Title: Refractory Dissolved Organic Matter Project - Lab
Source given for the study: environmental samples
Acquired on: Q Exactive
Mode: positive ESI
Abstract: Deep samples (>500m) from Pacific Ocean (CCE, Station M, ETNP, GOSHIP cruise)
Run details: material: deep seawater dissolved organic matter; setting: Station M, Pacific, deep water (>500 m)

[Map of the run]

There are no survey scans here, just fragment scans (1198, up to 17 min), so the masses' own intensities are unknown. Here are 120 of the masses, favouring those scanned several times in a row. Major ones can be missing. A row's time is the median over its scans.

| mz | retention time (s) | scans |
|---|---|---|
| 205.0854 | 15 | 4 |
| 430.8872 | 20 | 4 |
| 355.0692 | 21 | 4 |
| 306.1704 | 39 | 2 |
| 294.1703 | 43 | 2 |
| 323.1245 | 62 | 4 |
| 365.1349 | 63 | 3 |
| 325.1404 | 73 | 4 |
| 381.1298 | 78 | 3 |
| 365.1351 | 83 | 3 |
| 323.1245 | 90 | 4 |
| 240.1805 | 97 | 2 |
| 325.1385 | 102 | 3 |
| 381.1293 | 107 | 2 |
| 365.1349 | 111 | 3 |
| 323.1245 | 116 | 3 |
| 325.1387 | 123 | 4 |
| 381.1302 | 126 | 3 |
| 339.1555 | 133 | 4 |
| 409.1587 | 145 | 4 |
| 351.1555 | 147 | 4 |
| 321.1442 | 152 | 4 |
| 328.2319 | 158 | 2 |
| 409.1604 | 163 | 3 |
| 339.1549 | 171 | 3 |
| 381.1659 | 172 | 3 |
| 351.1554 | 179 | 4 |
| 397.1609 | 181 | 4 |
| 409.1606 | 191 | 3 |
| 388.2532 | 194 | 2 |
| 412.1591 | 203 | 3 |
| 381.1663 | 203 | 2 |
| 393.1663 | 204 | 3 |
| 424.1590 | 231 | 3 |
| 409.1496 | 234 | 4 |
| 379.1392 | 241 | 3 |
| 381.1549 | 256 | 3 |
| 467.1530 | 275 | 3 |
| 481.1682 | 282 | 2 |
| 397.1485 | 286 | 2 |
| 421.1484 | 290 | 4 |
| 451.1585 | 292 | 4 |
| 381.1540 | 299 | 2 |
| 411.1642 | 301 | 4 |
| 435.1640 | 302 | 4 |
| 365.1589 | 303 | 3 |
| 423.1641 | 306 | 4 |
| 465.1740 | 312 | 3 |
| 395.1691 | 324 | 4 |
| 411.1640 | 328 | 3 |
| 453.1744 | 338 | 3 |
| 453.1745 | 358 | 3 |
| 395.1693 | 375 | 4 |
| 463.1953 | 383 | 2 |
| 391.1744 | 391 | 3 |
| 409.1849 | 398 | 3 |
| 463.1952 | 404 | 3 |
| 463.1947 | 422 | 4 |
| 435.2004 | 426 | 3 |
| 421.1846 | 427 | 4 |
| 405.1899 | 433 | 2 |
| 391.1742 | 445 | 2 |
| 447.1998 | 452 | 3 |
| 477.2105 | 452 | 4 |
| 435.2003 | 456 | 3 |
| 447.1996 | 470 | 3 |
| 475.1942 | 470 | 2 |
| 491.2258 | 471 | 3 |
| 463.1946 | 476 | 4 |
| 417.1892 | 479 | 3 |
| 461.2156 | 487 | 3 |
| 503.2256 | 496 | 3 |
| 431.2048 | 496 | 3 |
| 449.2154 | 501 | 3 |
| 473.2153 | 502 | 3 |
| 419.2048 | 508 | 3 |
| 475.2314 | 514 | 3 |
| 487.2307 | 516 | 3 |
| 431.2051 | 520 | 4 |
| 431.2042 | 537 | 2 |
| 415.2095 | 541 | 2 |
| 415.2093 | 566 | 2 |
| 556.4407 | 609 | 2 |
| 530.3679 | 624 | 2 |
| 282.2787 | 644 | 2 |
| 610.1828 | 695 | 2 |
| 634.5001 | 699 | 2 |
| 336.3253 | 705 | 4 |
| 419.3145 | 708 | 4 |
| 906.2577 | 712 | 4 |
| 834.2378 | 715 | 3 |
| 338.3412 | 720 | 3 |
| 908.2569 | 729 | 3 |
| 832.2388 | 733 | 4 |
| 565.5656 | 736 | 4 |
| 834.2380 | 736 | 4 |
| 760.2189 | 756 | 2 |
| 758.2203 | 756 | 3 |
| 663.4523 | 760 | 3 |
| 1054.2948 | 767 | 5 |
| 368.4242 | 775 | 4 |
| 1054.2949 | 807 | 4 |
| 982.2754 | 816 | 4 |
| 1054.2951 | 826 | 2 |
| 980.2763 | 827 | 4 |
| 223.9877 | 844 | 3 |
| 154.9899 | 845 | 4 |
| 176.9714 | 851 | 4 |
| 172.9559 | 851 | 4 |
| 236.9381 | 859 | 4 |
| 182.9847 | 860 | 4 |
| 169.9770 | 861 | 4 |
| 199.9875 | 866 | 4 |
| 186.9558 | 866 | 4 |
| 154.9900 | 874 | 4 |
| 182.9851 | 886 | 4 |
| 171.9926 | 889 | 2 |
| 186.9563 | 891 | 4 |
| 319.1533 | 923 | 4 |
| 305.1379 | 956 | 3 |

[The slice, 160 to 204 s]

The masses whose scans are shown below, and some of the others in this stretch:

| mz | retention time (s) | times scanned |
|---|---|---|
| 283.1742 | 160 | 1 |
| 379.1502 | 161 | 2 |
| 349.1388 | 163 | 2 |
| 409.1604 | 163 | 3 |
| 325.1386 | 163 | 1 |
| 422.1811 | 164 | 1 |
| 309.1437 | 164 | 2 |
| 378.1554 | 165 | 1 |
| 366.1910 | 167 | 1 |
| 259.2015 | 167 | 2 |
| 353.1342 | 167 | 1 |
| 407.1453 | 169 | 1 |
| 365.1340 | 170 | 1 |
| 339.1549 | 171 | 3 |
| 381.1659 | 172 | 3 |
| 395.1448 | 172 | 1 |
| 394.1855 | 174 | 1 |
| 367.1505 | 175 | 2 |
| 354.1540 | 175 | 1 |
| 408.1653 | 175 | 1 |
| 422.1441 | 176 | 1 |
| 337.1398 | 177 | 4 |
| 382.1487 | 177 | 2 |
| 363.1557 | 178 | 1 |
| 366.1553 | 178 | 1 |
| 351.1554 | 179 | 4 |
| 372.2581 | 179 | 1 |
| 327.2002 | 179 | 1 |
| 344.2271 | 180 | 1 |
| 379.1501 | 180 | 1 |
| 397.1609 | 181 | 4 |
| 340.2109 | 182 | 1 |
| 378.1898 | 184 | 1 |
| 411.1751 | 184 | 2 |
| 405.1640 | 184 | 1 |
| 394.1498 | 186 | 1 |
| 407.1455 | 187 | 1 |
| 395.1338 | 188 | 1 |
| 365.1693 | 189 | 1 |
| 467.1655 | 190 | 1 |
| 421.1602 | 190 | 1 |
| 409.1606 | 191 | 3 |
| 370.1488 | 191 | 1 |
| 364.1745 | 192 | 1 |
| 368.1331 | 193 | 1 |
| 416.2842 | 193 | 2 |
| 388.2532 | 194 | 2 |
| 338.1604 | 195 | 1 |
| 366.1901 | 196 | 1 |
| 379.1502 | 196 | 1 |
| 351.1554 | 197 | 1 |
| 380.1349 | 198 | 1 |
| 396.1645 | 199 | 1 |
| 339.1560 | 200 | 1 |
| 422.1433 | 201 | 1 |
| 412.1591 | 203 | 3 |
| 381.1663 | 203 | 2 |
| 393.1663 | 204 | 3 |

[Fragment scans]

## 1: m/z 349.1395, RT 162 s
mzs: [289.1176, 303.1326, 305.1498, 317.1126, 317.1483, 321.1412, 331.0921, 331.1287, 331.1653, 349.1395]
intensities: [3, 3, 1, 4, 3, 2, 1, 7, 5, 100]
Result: Mass differences fit H2O to 331.1287, CH4O to 317.1126, CH2O2 to 303.1326, C2H4O2 to 289.1176. Formula: undetermined. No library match.

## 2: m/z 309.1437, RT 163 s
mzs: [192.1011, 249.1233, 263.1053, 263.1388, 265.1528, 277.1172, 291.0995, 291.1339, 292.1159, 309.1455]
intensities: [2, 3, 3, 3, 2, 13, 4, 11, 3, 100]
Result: Mass differences fit NH3 to 292.1159, CH4O to 277.1172, CH2O2 to 263.1388, C2H4O2 to 249.1233. Formula: undetermined. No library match.

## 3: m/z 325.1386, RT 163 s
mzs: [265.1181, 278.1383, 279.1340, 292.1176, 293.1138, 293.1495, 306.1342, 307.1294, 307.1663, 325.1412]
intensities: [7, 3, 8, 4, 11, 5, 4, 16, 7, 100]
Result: Mass differences fit C2H4O2 to 265.1181. Formula: undetermined. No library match.

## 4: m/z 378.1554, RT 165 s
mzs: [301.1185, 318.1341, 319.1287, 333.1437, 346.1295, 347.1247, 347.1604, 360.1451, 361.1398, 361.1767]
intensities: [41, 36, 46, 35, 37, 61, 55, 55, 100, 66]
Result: Mass differences fit H2O to 360.1451, CH4O to 346.1295, C2H4O2 to 318.1341. Formula: undetermined. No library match.

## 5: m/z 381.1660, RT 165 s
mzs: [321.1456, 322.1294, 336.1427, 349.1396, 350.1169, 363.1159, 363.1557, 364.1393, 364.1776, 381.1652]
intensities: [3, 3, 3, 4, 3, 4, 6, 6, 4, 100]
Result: Best ion formula, uncertain: C19H21N6O3+. This scan alone may not settle the call.

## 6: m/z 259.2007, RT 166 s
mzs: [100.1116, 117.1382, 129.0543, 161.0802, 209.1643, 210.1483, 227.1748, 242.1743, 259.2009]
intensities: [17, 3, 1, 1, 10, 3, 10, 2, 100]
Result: C13H27N2O3+; most likely C13H26N2O3 as [M+H]+. No structure assigned. Estimated probability 0.98. Class: Fatty Acyls.
Ranked candidates for C13H26N2O3 [M+H]+:
7-(6-aminohexylamino)-7-oxoheptanoic acid, NCCCCCCNC(=O)CCCCCC(=O)O (0.47)
methyl 6-(6-aminohexylamino)-6-oxohexanoate, COC(=O)CCCCC(=O)NCCCCCCN (0.10)
none of these (0.43)
Peaks:
m/z 259.2009 C13H27N2O3+ (precursor)
m/z 242.1743 C13H24NO3+
m/z 227.1748 C12H23N2O2+
m/z 210.1483 C12H20NO2+
m/z 209.1643 C12H21N2O+
m/z 129.0543 C6H9O3+
m/z 117.1382 C6H17N2+
m/z 100.1116 C6H14N+

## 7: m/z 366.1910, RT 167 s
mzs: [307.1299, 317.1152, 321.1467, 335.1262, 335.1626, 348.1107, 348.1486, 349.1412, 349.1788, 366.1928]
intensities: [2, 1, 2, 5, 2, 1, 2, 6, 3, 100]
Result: Formula: undetermined. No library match.

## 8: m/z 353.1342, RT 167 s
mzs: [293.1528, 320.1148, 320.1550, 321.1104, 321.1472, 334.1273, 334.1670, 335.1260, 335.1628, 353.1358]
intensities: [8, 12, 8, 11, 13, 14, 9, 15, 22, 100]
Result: Best ion formula, uncertain: C16H21N2O7+. This scan alone may not settle the call.

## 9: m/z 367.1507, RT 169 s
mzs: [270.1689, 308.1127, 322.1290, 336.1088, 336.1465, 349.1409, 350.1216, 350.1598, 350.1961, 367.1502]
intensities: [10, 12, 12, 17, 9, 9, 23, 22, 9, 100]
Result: Best ion formula, uncertain: C20H24NaO5+. This scan alone may not settle the call.

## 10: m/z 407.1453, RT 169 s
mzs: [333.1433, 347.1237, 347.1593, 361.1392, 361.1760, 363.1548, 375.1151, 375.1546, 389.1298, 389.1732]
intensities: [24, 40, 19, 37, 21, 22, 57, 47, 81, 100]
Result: Mass differences fit CO2 to 363.1548, CH2O2 to 361.1392, C2H4O2 to 347.1237, C2H2O3 to 333.1433. Formula: undetermined. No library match.

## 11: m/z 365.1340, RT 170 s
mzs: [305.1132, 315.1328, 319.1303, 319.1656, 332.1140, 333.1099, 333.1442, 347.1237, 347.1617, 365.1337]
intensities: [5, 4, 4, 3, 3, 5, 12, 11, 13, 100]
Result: Best ion formula, uncertain: C20H22NaO5+.

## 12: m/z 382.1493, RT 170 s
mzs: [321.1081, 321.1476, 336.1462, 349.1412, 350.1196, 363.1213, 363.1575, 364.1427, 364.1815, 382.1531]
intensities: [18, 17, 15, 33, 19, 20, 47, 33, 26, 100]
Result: Reads as metal adduct ion. This scan alone may not settle the call. Estimated probability 0.70.

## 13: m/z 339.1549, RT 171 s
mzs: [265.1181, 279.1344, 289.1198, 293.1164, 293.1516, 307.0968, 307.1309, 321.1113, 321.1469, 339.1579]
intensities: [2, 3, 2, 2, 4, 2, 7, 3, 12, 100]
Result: Mass differences fit C2H4O2 to 279.1344. Formula: undetermined. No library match.

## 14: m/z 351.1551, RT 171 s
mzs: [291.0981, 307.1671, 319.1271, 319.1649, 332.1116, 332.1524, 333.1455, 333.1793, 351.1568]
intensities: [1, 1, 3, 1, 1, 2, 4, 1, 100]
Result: Best ion formula, uncertain: C20H24NaO4+. This scan alone may not settle the call.

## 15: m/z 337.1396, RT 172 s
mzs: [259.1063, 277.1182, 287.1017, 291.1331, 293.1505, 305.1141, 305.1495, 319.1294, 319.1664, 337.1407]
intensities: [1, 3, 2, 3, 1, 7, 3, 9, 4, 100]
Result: Mass differences fit H2O to 319.1294, CH2O2 to 291.1331, C2H4O2 to 277.1182. Formula: undetermined. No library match.

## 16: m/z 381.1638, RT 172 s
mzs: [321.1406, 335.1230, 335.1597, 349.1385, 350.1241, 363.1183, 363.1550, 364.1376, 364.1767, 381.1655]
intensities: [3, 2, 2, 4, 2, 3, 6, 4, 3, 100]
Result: Mass differences fit NH3 to 364.1376. Formula: undetermined. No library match.

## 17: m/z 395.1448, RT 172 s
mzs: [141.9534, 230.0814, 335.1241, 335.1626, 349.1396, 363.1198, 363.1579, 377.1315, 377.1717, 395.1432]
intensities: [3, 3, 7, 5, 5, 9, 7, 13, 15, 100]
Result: Best ion formula, uncertain: C21H24NaO6+. This scan alone may not settle the call.

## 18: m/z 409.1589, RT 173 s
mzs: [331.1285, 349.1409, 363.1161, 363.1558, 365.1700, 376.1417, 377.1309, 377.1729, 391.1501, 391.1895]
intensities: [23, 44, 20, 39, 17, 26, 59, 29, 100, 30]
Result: Mass differences fit CH4O to 377.1309, C2H6O to 363.1161. Formula: undetermined. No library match.

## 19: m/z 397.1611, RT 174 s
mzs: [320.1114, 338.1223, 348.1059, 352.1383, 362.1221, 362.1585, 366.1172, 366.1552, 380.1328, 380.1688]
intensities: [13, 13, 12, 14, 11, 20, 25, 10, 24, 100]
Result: Mass differences fit NH3 to 380.1328, CH5N to 366.1172, H2O + NH3 to 362.1221, CH3NO to 352.1383. Formula: undetermined. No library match.

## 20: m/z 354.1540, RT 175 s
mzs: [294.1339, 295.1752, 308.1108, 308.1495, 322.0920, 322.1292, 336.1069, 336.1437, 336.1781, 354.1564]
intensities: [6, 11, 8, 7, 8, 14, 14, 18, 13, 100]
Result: The ion is C17H24NO7+.

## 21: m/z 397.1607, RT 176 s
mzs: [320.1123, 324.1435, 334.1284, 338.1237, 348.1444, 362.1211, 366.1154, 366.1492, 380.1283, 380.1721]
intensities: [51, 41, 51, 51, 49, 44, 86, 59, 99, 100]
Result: Best ion formula, uncertain: C19H21N6O4+.

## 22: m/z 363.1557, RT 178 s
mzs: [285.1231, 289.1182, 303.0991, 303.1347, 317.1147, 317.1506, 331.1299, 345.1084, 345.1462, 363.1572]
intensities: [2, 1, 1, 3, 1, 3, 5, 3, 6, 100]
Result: Mass differences fit CH4O to 331.1299, CH2O2 to 317.1506, C2H4O2 to 303.1347. Formula: undetermined. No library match.

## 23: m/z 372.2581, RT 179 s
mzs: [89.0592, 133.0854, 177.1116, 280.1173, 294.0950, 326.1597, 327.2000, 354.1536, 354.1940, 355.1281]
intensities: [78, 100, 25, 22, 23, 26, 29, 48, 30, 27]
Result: The ion is C16H38NO8+. This scan alone may not settle the call.

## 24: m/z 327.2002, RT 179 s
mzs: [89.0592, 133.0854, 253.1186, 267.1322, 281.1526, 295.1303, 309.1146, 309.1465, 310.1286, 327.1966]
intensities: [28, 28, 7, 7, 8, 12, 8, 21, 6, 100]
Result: Fragments with one fitting formula: 133.0854 C6H13O3+, 89.0592 C4H9O2+. Formula: undetermined. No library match.

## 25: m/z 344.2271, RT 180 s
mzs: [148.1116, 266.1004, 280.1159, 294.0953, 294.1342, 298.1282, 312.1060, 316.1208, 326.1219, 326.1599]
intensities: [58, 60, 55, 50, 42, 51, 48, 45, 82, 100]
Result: The ion is C14H34NO8+. This scan alone may not settle the call.

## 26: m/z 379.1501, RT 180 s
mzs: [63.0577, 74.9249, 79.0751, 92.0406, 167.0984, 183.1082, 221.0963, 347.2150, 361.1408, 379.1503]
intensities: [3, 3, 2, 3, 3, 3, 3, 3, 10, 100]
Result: Best ion formula, uncertain: C21H24NaO5+. This scan alone may not settle the call.

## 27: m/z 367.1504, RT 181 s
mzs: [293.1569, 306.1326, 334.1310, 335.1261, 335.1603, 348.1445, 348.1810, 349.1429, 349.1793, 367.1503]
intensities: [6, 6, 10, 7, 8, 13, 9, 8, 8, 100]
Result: Best ion formula, uncertain: C20H24NaO5+. This scan alone may not settle the call.

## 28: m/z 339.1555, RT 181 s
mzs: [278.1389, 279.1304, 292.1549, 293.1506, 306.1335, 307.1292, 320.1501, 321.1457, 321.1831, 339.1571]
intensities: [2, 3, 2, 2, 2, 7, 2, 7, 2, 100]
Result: Mass differences fit CH4O to 307.1292, CH2O2 to 293.1506. Formula: undetermined. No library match.

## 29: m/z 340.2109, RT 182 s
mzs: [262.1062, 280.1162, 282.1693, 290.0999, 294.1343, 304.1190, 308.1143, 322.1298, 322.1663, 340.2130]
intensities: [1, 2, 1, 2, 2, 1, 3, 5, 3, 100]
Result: Probably not a sample metabolite as such: calcium adduct ion, CaC12H34N3O5+. Estimated probability 0.52.

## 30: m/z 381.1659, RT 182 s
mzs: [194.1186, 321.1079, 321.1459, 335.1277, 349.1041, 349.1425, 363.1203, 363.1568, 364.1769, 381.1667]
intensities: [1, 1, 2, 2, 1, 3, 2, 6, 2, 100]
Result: Best ion formula, uncertain: C19H21N6O3+. This scan alone may not settle the call.

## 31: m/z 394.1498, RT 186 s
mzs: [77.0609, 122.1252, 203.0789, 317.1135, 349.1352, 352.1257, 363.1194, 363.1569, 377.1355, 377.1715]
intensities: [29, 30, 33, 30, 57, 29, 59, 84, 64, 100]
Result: Best ion formula, uncertain: C19H24NO8+. This scan alone may not settle the call.

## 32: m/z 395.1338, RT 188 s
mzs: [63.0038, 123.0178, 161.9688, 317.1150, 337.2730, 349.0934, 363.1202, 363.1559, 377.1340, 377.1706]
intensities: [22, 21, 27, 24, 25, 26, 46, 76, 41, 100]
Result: Best ion formula, uncertain: C19H23O9+. This scan alone may not settle the call.

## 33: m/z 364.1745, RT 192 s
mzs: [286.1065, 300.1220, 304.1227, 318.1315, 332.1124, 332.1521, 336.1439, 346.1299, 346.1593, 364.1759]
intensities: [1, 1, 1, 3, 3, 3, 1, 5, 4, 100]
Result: Mass differences fit C2H6O to 318.1315. Formula: undetermined. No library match.

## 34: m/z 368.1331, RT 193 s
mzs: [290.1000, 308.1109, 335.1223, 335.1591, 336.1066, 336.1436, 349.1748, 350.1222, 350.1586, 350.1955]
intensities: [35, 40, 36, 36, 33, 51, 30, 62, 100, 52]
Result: Best ion formula, uncertain: C17H22NO8+. The call may need more than this one scan.

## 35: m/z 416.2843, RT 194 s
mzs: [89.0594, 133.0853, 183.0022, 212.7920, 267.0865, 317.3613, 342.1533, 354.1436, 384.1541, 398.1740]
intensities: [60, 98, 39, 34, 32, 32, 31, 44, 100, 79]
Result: Best ion formula, uncertain: C18H42NO9+. This scan alone may not settle the call.

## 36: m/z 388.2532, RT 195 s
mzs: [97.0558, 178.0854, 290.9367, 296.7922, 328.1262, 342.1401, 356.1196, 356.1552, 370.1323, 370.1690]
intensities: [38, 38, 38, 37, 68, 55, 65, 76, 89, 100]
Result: Best ion formula, uncertain: C16H38NO9+. This scan alone may not settle the call.

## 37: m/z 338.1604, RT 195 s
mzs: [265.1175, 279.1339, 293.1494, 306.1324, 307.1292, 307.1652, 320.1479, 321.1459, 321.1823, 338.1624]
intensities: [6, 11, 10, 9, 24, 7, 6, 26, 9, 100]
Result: Formula: undetermined. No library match.

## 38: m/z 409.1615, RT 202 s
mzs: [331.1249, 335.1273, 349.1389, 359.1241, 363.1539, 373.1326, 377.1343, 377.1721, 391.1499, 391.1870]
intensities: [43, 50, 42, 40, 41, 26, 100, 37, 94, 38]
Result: C22H26NaO6+; most likely C22H26O6 as [M+Na]+. No structure assigned.

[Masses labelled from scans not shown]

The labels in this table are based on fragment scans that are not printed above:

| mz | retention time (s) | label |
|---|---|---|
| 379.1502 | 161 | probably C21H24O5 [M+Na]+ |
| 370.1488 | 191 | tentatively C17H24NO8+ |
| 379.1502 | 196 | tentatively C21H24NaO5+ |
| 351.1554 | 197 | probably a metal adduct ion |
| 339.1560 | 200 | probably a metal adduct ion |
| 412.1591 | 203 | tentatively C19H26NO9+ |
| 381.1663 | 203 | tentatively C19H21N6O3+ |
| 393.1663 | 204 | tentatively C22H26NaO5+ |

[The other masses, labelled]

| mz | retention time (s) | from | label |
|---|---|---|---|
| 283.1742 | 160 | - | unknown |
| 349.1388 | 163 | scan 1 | unknown |
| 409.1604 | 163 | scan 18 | unknown |
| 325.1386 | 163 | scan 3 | unknown |
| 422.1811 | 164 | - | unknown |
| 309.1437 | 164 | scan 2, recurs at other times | unknown (perhaps background, or a peak's tail) |
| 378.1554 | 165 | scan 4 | unknown |
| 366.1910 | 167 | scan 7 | unknown |
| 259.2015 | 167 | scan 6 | probably C13H26N2O3 [M+H]+ |
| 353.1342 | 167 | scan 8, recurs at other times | tentatively C16H21N2O7+ (perhaps background, or a peak's tail) |
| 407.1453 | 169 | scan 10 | unknown |
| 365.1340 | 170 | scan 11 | tentatively C20H22NaO5+ |
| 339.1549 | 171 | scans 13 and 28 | unknown |
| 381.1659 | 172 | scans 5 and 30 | tentatively C19H21N6O3+ |
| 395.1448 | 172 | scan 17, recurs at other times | tentatively C21H24NaO6+ (perhaps background, or a peak's tail) |
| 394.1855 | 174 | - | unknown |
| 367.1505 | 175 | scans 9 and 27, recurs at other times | tentatively C20H24NaO5+ (perhaps background, or a peak's tail) |
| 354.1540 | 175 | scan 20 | probably C17H24NO7+ |
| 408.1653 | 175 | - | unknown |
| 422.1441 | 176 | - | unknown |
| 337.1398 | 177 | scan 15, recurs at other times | unknown (perhaps background, or a peak's tail) |
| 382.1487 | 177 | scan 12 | probably a metal adduct ion |
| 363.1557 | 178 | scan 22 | unknown |
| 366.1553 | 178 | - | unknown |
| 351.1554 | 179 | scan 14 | tentatively C20H24NaO4+ |
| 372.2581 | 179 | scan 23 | probably C16H38NO8+, in a PEG-type series, so probably a contaminant |
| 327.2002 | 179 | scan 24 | unknown |
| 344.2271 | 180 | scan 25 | probably C14H34NO8+ |
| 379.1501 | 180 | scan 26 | tentatively C21H24NaO5+ |
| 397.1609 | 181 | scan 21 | tentatively C19H21N6O4+ |
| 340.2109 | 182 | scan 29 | probably a calcium adduct ion |
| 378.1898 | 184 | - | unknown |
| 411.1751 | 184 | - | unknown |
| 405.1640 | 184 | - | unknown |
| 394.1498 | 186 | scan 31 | tentatively C19H24NO8+ |
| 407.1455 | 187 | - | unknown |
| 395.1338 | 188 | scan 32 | tentatively C19H23O9+ |
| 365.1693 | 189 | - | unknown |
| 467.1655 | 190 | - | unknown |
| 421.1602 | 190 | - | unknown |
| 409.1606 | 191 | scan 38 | probably C22H26O6 [M+Na]+ |
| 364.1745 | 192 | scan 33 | unknown |
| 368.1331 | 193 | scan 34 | tentatively C17H22NO8+ |
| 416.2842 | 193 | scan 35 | tentatively C18H42NO9+, in a PEG-type series, so probably a contaminant |
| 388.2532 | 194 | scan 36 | tentatively C16H38NO9+ |
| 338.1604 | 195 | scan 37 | unknown |
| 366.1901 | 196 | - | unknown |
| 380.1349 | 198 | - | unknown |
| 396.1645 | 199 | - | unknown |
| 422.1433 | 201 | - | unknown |